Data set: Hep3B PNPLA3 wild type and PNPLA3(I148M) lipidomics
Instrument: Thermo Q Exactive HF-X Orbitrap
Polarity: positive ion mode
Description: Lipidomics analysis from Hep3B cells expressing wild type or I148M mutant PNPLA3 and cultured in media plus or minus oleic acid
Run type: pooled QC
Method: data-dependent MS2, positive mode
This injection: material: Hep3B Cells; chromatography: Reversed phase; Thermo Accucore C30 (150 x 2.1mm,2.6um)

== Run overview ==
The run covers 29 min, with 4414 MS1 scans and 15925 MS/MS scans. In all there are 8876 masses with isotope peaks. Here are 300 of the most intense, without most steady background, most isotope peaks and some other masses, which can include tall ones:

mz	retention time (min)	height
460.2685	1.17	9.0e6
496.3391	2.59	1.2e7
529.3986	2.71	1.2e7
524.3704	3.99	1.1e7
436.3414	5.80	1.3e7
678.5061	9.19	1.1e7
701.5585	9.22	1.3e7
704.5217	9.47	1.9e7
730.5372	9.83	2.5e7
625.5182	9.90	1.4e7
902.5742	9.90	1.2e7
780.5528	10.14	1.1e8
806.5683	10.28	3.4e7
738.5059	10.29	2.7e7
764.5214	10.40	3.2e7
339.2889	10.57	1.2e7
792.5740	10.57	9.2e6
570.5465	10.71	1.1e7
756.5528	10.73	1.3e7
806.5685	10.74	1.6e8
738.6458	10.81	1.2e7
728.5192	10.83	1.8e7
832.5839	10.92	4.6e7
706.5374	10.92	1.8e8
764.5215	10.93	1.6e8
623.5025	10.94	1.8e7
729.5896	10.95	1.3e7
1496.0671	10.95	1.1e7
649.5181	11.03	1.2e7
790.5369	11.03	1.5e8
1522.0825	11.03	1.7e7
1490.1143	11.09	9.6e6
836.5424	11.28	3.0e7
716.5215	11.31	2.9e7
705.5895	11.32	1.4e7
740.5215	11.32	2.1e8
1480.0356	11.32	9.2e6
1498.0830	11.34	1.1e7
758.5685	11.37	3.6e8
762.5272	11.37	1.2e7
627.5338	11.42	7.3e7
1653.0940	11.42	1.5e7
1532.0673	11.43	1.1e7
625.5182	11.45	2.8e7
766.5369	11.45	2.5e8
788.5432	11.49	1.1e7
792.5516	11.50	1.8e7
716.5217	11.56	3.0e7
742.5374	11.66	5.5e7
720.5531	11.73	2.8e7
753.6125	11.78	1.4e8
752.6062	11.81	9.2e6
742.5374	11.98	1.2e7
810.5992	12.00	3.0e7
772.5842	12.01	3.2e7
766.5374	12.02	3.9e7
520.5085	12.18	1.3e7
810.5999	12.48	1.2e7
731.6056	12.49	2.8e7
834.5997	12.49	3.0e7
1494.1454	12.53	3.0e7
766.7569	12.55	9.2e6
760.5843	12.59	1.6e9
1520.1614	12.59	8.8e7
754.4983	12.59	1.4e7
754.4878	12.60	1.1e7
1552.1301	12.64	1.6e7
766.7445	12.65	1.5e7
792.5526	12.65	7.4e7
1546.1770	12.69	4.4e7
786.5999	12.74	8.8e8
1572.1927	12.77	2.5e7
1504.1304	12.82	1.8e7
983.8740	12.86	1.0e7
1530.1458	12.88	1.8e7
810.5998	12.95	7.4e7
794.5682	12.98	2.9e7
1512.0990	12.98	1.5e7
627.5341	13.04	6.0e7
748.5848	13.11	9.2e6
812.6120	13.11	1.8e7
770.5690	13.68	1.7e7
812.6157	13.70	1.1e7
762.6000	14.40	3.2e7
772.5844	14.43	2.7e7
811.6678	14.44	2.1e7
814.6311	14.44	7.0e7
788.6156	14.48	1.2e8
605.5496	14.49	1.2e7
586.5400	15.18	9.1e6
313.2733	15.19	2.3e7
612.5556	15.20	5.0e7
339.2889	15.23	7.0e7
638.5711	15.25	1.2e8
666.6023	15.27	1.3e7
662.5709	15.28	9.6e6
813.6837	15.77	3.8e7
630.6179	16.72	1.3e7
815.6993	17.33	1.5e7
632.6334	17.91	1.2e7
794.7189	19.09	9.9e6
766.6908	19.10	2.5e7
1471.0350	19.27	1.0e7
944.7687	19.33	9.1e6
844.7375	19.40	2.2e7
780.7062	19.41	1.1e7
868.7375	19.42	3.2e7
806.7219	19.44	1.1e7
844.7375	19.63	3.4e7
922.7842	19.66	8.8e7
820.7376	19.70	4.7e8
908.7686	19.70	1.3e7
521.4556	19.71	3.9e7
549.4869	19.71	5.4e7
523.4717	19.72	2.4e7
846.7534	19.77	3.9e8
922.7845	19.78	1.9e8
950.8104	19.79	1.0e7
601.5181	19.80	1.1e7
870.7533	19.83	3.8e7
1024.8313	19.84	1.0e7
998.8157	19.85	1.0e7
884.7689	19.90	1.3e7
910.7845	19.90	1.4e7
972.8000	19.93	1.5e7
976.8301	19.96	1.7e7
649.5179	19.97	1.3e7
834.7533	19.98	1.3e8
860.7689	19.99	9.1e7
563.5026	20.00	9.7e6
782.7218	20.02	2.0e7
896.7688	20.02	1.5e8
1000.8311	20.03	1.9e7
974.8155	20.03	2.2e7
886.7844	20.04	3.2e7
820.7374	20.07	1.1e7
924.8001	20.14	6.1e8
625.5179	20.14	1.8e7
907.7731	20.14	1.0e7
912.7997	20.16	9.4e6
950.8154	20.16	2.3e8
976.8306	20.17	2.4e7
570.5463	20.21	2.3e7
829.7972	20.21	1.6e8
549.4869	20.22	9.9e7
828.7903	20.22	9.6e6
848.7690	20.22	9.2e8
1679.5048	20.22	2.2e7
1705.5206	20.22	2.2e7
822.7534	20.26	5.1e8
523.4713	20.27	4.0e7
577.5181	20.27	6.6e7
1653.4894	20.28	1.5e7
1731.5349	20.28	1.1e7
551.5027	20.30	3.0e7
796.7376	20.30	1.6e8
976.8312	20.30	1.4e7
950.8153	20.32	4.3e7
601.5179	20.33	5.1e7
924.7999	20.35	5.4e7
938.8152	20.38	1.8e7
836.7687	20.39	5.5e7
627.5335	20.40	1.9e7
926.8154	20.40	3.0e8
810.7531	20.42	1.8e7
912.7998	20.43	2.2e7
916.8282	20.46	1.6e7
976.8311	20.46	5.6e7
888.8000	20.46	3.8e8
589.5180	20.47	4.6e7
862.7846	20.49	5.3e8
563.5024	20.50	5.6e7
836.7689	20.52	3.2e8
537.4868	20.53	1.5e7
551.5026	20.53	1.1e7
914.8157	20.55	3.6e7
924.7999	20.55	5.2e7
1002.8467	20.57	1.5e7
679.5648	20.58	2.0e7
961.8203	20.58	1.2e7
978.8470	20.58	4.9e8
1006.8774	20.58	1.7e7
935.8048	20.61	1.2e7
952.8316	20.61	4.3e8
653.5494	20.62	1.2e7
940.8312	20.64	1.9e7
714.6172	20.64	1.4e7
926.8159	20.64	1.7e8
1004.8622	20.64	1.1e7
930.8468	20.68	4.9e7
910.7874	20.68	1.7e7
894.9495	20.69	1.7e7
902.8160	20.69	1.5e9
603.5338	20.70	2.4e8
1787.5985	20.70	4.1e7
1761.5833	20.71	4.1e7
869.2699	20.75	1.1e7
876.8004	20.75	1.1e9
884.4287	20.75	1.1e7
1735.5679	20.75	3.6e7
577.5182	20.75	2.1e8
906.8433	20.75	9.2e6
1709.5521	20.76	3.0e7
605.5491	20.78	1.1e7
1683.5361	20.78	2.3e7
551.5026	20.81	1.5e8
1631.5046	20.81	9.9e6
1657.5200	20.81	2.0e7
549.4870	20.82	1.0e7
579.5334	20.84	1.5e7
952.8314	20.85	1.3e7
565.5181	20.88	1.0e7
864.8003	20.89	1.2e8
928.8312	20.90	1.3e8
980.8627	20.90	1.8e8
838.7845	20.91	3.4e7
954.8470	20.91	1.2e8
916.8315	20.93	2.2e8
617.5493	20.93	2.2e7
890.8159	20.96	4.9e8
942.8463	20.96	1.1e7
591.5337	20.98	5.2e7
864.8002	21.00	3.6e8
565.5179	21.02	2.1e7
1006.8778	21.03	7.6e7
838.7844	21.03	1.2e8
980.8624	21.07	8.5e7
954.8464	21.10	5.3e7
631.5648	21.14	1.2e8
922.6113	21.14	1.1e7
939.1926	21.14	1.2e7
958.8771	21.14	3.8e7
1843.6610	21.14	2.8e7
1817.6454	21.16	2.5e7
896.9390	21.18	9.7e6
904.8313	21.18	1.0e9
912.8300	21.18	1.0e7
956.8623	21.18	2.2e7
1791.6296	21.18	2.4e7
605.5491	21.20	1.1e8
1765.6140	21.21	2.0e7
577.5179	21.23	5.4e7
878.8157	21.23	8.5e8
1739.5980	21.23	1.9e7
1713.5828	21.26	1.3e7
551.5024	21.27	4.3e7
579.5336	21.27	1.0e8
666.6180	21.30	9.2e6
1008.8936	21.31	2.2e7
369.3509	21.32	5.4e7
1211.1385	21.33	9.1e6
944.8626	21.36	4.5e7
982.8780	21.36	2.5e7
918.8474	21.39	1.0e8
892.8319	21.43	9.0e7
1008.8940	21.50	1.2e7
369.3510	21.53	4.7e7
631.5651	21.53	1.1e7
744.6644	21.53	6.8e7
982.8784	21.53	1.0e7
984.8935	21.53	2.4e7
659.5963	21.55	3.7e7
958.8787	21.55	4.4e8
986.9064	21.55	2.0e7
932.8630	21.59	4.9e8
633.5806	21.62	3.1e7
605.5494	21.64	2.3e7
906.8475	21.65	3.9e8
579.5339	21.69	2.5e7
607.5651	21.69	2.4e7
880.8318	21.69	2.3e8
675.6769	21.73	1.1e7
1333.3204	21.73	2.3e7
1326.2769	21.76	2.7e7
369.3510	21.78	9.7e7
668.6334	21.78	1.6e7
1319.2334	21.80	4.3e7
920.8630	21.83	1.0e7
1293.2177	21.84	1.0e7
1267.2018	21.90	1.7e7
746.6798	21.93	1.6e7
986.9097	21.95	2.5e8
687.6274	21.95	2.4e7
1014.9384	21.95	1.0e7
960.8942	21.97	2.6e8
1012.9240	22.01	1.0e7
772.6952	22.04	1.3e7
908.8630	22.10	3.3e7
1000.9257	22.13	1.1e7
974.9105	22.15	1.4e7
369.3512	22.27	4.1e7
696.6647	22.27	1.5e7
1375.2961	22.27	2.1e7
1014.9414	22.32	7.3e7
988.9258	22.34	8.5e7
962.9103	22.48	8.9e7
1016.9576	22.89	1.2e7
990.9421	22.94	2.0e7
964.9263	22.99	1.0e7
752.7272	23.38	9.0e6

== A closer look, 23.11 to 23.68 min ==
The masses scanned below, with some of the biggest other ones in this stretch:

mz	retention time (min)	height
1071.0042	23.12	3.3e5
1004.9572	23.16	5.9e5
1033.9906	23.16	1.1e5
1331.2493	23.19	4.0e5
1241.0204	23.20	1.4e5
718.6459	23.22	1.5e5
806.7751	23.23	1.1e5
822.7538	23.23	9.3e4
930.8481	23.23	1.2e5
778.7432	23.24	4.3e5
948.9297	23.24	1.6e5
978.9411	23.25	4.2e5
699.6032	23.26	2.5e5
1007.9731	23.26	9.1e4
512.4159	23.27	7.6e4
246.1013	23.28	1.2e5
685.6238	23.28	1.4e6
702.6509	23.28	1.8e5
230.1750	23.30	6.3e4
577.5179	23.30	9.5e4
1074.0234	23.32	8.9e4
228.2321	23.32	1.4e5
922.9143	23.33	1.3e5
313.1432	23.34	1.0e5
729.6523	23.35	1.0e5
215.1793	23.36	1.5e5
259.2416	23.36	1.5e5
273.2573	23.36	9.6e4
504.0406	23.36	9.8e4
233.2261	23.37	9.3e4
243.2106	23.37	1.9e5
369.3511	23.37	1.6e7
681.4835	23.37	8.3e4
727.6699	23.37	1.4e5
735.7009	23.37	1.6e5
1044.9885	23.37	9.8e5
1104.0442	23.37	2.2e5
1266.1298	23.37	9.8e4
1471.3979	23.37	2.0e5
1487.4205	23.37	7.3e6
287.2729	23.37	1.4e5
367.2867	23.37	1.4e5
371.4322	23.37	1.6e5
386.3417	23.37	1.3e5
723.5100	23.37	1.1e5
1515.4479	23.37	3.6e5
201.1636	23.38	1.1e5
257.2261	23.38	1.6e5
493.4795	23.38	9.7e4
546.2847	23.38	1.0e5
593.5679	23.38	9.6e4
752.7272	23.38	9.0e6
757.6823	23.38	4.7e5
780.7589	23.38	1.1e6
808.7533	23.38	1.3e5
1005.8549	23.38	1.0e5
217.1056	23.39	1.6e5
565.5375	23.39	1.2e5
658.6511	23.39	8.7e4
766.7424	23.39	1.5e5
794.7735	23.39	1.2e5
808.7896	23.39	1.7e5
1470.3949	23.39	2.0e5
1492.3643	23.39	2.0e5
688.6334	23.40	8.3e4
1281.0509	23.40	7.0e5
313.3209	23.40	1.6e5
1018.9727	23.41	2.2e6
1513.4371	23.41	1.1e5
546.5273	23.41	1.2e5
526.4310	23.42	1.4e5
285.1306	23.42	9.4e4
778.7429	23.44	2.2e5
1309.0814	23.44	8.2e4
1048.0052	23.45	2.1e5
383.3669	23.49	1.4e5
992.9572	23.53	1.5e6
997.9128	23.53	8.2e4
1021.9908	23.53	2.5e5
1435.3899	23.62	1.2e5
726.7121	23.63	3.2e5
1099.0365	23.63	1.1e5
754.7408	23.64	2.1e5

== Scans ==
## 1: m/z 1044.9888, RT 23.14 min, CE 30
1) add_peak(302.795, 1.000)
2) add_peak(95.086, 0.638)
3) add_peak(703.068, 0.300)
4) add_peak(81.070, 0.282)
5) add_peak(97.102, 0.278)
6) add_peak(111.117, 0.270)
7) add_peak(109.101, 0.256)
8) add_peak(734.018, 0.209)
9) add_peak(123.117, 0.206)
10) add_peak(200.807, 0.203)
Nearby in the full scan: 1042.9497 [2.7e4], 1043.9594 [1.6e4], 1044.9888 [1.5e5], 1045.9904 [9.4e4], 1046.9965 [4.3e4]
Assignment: No annotation.

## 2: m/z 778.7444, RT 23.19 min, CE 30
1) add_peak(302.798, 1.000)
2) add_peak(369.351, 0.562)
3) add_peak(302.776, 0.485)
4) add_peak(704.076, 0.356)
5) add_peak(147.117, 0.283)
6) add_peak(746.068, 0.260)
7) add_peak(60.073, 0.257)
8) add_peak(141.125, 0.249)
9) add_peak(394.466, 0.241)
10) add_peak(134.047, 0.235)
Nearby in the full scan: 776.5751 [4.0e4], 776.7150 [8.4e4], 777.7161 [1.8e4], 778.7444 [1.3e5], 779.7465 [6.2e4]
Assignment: Unassigned.

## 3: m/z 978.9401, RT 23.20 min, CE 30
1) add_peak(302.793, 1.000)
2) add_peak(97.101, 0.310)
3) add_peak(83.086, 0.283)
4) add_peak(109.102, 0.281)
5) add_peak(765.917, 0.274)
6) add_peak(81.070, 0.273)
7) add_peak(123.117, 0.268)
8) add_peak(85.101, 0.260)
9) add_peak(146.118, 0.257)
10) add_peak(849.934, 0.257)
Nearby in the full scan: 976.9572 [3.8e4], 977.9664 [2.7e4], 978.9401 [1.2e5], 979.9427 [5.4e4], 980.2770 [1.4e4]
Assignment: No annotation.

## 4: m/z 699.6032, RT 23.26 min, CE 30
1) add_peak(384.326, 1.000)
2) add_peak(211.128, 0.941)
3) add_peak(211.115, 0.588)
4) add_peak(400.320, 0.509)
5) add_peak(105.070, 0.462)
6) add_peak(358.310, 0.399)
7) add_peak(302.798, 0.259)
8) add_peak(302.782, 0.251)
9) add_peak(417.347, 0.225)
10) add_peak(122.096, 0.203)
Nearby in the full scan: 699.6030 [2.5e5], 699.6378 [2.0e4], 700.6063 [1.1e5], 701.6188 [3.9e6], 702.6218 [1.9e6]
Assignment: Unknown.

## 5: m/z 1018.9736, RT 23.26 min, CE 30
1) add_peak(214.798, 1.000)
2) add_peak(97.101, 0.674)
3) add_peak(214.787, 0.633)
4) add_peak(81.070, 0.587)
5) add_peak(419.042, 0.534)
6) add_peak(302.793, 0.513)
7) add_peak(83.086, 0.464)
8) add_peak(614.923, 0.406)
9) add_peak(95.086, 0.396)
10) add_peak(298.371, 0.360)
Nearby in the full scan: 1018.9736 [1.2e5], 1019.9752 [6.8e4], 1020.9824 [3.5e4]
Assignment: The ion is C65H128NO6+. A better scan would help confirm this. Much of the strong signal is not assigned to this ion.

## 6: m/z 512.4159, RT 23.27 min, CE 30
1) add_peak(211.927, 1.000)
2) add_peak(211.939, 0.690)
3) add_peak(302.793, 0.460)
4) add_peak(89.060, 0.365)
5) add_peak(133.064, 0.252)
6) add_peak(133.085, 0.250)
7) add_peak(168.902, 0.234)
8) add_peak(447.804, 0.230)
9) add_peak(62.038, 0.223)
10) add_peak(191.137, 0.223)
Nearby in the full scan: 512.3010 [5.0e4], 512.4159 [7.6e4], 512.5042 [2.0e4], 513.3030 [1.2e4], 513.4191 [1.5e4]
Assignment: Tentative composition C26H58NO8+. The call may need more than this one scan. Much of the strong signal is not assigned to this ion.

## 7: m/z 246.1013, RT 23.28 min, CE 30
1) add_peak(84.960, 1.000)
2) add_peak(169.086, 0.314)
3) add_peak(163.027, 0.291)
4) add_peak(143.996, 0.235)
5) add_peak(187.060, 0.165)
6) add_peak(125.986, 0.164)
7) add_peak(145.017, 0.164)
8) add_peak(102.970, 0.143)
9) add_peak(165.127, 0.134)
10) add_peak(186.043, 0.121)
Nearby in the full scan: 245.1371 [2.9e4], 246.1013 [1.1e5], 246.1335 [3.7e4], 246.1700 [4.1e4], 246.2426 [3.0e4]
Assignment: Likely calcium adduct ion: CaC9H20NO4+. Confidence 0.85. The spectrum may be mixed.

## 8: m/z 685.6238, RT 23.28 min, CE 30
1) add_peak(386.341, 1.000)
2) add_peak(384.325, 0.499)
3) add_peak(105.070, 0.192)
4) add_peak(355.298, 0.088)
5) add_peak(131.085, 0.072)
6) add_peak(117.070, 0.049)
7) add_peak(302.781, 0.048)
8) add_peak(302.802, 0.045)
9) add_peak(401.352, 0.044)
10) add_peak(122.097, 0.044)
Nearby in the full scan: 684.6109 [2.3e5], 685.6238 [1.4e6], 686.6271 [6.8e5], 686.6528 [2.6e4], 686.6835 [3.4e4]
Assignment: Tentative composition C44H81N2O3+.

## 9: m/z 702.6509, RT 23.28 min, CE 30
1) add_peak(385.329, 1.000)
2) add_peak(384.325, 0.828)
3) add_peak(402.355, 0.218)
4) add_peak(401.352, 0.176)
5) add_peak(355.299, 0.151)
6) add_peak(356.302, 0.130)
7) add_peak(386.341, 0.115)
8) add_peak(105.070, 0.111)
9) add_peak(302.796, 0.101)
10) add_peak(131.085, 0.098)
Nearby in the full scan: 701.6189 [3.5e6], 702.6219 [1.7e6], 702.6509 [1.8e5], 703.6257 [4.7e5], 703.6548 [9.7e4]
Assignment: No annotation. The spectrum may be mixed.

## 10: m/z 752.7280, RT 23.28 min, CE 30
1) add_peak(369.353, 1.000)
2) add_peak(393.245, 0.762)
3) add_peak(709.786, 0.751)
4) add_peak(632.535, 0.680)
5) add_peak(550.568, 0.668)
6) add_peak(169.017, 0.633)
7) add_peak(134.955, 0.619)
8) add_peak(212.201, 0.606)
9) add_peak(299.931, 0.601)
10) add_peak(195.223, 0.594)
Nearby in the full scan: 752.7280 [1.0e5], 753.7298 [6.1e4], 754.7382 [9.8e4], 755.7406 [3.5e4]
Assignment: The ion is C51H94NO2+. A better scan would help confirm this. Much of the strong signal is not assigned to this ion.

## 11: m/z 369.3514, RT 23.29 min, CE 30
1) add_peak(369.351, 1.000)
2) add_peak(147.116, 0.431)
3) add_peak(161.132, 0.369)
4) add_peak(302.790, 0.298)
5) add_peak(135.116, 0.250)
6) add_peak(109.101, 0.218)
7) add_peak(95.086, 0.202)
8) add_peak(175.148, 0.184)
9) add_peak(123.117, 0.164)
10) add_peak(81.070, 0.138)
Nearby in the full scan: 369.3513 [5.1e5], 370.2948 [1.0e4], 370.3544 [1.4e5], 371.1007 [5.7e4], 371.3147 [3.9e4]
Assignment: The ion is C27H45+. Confidence 0.93.
Peak formulas, by exact mass:
81.070: C6H9+
95.086: C7H11+
109.101: C8H13+
123.117: C9H15+
135.116: C10H15+
147.116: C11H15+
161.132: C12H17+
175.148: C13H19+ (C14H26 lost)
369.351: precursor
Chance of each structure:
5-beta-cholestan-3-beta,6-beta-diol, CC(C)CCCC(C)C1CCC2C3CC(O)C4CC(O)CCC4(C)C3CCC12C as [M+H-2H2O]+ 5%
Cholesterol, CC(C)CCCC(C)C1CCC2C3CC=C4CC(O)CCC4(C)C3CCC12C as [M+H-H2O]+ 5%
something else 90%

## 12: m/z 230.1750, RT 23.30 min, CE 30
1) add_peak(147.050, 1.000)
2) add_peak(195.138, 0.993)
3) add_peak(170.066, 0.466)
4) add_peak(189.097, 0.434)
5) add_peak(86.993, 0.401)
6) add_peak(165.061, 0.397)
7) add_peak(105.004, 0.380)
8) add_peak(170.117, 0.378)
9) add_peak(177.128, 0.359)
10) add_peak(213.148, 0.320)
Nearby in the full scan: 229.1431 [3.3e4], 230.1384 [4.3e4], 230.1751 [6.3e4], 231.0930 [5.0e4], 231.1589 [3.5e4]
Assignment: Tentative composition C12H24NO3+. The spectrum may be mixed.

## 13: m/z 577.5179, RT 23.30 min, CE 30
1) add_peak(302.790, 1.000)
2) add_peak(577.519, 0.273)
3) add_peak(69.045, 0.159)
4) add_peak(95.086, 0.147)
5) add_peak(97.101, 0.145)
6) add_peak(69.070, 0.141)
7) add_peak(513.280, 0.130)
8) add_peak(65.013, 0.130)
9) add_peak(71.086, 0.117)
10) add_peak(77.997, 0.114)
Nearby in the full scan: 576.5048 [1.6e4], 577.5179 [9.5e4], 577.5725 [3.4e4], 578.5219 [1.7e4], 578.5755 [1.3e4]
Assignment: Unassigned.

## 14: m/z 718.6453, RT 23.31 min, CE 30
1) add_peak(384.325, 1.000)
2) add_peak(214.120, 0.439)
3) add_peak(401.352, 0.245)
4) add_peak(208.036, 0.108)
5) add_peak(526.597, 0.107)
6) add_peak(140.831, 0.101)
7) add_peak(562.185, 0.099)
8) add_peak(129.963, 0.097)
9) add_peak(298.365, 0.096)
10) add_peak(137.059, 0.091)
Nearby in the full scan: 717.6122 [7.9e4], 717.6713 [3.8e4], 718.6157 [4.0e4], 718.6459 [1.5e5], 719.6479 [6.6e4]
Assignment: Tentative formulas, best first: C44H84N3O4+ 0.36.

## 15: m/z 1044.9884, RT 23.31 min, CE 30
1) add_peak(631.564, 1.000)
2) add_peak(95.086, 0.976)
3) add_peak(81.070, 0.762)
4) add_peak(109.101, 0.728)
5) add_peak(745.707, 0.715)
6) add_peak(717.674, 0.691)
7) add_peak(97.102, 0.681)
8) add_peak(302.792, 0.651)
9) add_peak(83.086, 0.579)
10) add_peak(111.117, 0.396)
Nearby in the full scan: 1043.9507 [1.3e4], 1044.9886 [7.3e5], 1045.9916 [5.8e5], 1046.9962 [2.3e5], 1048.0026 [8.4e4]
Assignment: Tentative composition C67H130NO6+. Confidence 0.58.
Peak formulas, by exact mass:
81.070: C6H9+
83.086: C6H11+
95.086: C7H11+
97.102: C7H13+
109.101: C8H13+
111.117: C8H15+
745.707: C49H93O4+

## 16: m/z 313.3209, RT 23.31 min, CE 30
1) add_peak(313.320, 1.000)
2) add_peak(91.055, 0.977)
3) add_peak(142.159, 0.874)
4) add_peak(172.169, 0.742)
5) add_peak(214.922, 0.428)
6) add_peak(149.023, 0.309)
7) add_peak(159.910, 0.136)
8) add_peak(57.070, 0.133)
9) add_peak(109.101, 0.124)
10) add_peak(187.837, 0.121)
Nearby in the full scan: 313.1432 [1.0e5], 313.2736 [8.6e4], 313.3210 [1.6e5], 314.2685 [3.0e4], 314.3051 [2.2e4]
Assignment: Not annotated. The spectrum may be mixed.

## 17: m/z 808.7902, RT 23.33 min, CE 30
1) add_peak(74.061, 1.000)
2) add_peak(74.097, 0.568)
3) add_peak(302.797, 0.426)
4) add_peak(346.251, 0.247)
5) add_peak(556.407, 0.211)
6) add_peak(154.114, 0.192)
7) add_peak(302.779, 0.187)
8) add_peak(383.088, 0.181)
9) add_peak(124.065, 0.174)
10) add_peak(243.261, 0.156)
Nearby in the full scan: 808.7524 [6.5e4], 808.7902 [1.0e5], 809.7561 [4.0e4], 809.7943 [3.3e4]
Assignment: Unknown.

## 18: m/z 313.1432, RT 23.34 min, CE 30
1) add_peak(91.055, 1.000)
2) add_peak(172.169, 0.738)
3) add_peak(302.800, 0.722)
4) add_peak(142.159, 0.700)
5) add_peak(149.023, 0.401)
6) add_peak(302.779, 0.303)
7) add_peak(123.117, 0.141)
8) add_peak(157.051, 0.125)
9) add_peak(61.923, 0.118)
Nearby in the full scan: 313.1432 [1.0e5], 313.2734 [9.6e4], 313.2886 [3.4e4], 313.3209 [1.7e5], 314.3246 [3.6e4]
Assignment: Tentatively Benzyl butyl phthalate, CCCCOC(=O)c1ccccc1C(=O)OCc1ccccc1 or a related isomer (C19H20O4, [M+H]+). Much of the strong signal is not assigned to this ion. The spectrum may be mixed.

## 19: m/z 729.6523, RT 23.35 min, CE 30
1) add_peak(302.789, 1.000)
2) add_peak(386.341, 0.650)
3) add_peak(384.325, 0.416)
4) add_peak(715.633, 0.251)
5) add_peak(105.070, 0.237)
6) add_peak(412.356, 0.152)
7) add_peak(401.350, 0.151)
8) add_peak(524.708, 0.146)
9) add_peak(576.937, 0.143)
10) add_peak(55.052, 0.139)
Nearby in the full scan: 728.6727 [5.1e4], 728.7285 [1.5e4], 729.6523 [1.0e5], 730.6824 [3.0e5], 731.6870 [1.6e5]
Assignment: Not annotated.

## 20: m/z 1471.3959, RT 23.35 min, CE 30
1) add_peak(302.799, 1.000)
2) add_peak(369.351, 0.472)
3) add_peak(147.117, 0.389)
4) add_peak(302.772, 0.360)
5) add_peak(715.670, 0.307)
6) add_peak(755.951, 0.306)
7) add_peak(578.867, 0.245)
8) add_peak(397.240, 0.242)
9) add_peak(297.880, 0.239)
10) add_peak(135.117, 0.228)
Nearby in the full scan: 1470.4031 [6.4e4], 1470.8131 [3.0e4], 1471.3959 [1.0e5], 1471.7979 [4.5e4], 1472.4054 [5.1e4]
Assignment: No annotation.

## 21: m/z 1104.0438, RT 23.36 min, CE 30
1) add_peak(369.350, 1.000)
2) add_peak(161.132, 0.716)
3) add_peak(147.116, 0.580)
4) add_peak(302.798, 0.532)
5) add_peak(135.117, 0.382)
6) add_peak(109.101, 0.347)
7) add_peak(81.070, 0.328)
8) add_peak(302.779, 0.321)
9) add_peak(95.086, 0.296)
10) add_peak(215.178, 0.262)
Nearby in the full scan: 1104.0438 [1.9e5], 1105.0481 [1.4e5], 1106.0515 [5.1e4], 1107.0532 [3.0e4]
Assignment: Unknown.

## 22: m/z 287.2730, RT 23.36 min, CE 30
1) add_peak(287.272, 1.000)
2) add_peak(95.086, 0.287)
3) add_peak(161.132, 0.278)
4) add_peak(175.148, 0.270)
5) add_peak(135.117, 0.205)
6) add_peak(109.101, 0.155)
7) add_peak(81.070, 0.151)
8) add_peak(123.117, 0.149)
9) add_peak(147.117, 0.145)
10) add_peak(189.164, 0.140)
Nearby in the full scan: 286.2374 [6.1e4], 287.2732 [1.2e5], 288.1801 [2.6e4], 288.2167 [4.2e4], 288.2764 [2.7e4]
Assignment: Tentative composition C21H35+. Confidence 0.66.
Peak formulas, by exact mass:
81.070: C6H9+
95.086: C7H11+ (C14H24 lost)
109.101: C8H13+ (C13H22 lost)
123.117: C9H15+ (C12H20 lost)
135.117: C10H15+ (C11H20 lost)
147.117: C11H15+ (C10H20 lost)
161.132: C12H17+ (C9H18 lost)
175.148: C13H19+ (C8H16 lost)
189.164: C14H21+ (C7H14 lost)
287.272: precursor
Chance of each structure for C21H34 [M+H]+:
C=CC1(C)CCC2C(=CCC3C(C)(CC)CCCC23C)C1 11%
CCC(=C1CC1C)C(C)C1CC1C12CC1(C(C)C(C)C)C2 4%
C=CCC1(C)C(C)CC=C2C1CCCC2(C)CCC(=C)C 3%
something else 82%

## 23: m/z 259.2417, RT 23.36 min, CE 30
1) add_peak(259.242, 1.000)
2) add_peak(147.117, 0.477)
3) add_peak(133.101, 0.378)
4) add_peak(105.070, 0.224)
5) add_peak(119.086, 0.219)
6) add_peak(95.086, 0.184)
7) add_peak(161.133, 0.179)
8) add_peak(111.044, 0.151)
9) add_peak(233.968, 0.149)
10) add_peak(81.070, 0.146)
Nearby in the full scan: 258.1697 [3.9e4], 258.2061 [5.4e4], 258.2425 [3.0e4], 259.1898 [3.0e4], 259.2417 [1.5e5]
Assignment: The ion is C19H31+. Confidence 1.00.
Peak formulas, by exact mass:
81.070: C6H9+ (C13H22 lost)
95.086: C7H11+ (C12H20 lost)
105.070: C8H9+ (C11H22 lost)
119.086: C9H11+ (C10H20 lost)
133.101: C10H13+ (C9H18 lost)
147.117: C11H15+ (C8H16 lost)
161.133: C12H17+ (C7H14 lost)
259.242: precursor

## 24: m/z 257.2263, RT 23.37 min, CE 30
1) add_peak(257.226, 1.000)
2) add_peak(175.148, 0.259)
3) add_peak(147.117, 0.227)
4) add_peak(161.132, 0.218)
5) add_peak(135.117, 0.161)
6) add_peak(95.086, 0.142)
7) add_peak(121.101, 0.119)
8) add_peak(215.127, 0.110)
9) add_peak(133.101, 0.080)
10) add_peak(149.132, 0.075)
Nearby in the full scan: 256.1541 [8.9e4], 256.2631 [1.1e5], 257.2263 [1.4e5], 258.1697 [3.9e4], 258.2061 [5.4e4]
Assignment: The ion is C19H29+. Confidence 1.00.
Peak formulas, by exact mass:
95.086: C7H11+ (C12H18 lost)
121.101: C9H13+ (C10H16 lost)
133.101: C10H13+ (C9H16 lost)
135.117: C10H15+ (C9H14 lost)
147.117: C11H15+ (C8H14 lost)
149.132: C11H17+ (C8H12 lost)
161.132: C12H17+ (C7H12 lost)
175.148: C13H19+ (C6H10 lost)
257.226: precursor
Chance of each structure:
Androstane-3,17-diol, CC12CCC3C(CCC4CC(O)CCC43C)C1CCC2O as [M+H-2H2O]+ 8%
CC12CCCC1C1CC=C3CC(O)CCC3(C)C1CC2 as [M+H-H2O]+ 8%
CC12CCCC=C1CCC1C2CCC2(C)C(O)CCC12 as [M+H-H2O]+ 8%
something else 76%

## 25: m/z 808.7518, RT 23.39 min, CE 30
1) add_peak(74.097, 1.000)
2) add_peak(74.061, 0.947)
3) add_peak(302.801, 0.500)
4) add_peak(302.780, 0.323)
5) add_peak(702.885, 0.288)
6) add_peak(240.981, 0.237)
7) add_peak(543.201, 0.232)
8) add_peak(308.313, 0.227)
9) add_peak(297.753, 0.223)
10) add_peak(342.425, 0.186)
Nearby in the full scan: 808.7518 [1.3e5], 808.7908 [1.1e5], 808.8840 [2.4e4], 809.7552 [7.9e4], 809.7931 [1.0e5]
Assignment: Not annotated. The spectrum may be mixed.

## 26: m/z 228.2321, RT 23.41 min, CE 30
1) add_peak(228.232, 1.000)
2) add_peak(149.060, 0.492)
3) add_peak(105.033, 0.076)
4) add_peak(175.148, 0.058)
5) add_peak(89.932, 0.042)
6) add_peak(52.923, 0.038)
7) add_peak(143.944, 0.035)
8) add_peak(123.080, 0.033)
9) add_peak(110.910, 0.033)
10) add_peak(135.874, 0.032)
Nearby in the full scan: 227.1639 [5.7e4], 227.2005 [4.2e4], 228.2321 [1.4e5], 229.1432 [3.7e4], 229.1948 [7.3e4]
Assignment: Unassigned.

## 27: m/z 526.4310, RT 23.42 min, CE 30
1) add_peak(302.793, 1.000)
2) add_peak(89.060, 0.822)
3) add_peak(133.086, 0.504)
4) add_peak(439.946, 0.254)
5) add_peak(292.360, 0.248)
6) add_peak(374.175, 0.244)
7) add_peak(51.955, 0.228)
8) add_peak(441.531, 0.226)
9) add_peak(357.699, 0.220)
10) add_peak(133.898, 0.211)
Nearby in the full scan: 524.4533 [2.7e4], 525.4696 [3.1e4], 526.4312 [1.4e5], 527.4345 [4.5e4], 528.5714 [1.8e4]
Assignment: Unassigned.

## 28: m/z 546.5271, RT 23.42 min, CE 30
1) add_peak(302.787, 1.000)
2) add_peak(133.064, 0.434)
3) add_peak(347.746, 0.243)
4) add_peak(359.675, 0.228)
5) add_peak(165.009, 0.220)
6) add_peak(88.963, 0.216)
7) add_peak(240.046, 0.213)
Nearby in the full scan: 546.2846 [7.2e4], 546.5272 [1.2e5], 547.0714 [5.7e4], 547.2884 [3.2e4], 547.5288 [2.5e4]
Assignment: Likely inorganic or metal-containing ion. Confidence 0.65.

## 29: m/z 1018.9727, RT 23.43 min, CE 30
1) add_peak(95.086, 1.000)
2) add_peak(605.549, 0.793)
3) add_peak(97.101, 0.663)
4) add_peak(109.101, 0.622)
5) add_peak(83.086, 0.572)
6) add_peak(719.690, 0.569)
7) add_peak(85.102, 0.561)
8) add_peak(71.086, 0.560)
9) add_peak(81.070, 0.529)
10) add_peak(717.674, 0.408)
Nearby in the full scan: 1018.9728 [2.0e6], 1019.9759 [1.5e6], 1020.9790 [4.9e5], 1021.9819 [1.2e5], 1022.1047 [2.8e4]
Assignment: Level 3: TG 62:1 | C65H124O6 | [M+NH4]+. Only the total of carbons and double bonds is known.
Peak formulas, by exact mass:
71.086: C5H11+
81.070: C6H9+
83.086: C6H11+
85.102: C6H13+
95.086: C7H11+
97.101: C7H13+
109.101: C8H13+

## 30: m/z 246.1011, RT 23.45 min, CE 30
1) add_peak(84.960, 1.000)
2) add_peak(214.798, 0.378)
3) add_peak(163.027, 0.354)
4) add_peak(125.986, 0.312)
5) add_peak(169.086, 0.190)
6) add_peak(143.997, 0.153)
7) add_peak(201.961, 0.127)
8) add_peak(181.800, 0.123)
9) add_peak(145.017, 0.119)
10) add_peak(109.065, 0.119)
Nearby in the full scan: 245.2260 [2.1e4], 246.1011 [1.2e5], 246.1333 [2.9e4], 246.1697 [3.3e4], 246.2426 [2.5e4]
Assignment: Likely calcium adduct ion: CaC9H20NO4+. Confidence 0.51.

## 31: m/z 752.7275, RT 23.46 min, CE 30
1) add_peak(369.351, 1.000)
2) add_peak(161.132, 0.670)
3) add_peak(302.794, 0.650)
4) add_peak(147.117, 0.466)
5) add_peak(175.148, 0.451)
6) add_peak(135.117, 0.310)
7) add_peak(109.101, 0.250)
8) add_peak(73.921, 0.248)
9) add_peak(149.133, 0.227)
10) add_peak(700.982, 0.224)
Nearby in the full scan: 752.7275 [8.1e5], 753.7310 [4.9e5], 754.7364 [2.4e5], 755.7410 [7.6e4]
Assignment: CE 24:1, C51H90O2, [M+NH4]+; cholesteryl ester by its class-specific fragments. The chain is known only by its carbons and double bonds.
Peak formulas, by exact mass:
109.101: C8H13+
135.117: C10H15+
147.117: C11H15+
149.133: C11H17+
161.132: C12H17+
175.148: C13H19+

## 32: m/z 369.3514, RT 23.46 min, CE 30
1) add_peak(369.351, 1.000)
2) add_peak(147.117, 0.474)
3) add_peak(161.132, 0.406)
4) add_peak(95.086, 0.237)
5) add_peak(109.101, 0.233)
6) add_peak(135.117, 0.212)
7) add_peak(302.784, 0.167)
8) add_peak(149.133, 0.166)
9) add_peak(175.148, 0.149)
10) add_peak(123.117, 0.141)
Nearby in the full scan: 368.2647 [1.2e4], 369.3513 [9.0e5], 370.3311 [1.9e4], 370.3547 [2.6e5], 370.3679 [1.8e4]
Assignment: Tentatively 5-beta-cholestan-3-beta,6-beta-diol, CC(C)CCCC(C)C1CCC2C3CC(O)C4CC(O)CCC4(C)C3CCC12C or a related isomer (C27H48O2, [M+H-2H2O]+). Confidence 0.67.
Peak formulas, by exact mass:
95.086: C7H11+
109.101: C8H13+
123.117: C9H15+
135.117: C10H15+
147.117: C11H15+
149.133: C11H17+
161.132: C12H17+
175.148: C13H19+ (C14H26 lost)
369.351: precursor

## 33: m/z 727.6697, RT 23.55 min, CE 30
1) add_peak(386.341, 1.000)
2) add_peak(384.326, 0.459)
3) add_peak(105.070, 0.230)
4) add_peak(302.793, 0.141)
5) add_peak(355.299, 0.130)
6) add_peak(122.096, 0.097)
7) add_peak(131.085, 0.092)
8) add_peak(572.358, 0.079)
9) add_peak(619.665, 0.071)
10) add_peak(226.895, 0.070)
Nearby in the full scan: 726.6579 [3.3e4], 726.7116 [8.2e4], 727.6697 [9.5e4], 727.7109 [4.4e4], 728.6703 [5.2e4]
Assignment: Unknown.

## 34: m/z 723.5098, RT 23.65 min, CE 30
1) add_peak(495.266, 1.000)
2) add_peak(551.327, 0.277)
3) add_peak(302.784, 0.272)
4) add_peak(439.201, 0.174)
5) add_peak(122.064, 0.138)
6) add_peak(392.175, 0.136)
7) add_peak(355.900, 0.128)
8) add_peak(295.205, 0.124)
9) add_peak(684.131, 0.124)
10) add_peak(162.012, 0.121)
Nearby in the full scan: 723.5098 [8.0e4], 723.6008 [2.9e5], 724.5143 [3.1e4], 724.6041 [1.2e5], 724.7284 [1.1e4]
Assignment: Tentative formulas, best first: C38H77O8P2+ 0.11. The spectrum may be mixed.

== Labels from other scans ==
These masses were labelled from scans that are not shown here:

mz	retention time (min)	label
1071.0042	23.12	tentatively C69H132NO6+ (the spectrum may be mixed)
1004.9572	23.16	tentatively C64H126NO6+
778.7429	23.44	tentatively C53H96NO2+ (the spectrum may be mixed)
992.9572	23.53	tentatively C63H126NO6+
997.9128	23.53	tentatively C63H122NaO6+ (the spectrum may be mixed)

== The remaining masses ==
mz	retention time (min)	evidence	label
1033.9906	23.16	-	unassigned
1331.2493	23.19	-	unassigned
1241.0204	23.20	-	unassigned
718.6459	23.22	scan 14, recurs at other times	unassigned (perhaps background, or a peak's tail)
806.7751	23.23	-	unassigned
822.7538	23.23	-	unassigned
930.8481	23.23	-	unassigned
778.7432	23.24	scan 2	unassigned
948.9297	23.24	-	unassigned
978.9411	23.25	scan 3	unassigned
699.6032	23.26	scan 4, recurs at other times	unassigned (perhaps background, or a peak's tail)
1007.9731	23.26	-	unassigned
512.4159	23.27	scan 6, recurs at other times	tentatively C26H58NO8+ (the spectrum may be mixed) (perhaps background, or a peak's tail)
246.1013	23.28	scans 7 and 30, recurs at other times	probably a calcium adduct ion (perhaps background, or a peak's tail)
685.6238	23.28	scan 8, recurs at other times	tentatively C44H81N2O3+ (perhaps background, or a peak's tail)
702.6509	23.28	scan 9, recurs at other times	unassigned (perhaps background, or a peak's tail)
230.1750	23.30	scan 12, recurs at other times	tentatively C12H24NO3+ (the spectrum may be mixed) (perhaps background, or a peak's tail)
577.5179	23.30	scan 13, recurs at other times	unassigned (perhaps background, or a peak's tail)
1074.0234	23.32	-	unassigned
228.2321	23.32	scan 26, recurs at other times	unassigned (perhaps background, or a peak's tail)
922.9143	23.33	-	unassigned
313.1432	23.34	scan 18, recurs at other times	tentatively Benzyl butyl phthalate or an isomer, C19H20O4 [M+H]+ (the spectrum may be mixed), usually a lab contaminant (perhaps background, or a peak's tail)
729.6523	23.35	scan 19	unassigned
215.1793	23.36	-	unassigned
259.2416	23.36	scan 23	C19H31+
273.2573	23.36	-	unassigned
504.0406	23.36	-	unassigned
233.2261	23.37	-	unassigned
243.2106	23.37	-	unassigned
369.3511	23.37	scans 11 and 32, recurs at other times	tentatively 5-beta-cholestan-3-beta,6-beta-diol or an isomer, C27H48O2 [M+H-2H2O]+ (perhaps background, or a peak's tail)
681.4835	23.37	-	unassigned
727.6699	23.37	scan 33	unassigned
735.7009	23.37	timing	probably [M+H]+ of the molecule that gives 752.7272 (CE 24:1)
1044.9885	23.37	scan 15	tentatively C67H130NO6+
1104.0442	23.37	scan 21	unassigned
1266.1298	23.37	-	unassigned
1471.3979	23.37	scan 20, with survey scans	probably an isotope peak of 1470.3949
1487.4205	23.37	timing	probably [2M+NH4]+ of the molecule that gives 752.7272 (CE 24:1)
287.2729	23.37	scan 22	tentatively C21H35+
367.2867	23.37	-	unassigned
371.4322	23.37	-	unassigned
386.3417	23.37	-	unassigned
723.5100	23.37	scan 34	unassigned
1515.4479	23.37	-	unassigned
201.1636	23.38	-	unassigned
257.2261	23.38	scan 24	C19H29+
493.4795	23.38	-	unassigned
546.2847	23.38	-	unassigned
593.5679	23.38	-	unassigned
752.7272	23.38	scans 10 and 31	CE 24:1, C51H90O2 [M+NH4]+
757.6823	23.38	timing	probably [M+Na]+ of the molecule that gives 752.7272 (CE 24:1)
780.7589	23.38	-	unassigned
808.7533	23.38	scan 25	unassigned
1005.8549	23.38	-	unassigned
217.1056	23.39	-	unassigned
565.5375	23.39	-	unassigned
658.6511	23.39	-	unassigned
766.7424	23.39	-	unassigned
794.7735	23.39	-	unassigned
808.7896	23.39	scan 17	unassigned
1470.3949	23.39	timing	probably [2M+H]+ of the molecule that gives 752.7272 (CE 24:1)
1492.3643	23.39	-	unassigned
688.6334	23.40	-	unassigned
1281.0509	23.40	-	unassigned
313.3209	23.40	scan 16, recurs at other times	unassigned (perhaps background, or a peak's tail)
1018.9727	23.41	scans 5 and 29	TG 62:1, C65H124O6 [M+NH4]+
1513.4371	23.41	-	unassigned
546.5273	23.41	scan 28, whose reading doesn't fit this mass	unassigned
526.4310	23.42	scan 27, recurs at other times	unassigned (perhaps background, or a peak's tail)
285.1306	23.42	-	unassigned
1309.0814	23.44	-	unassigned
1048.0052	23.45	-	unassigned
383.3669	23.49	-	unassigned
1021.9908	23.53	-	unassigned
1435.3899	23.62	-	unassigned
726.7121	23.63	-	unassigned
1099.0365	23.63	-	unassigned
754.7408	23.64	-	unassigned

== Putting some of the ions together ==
- At 23.38 min, 5 masses probably come from one molecule, CE 24:1 (C51H90O2): 752.7272 [M+NH4]+, 735.7009 [M+H]+, 757.6823 [M+Na]+, 1470.3949 [2M+H]+ and 1487.4205 [2M+NH4]+.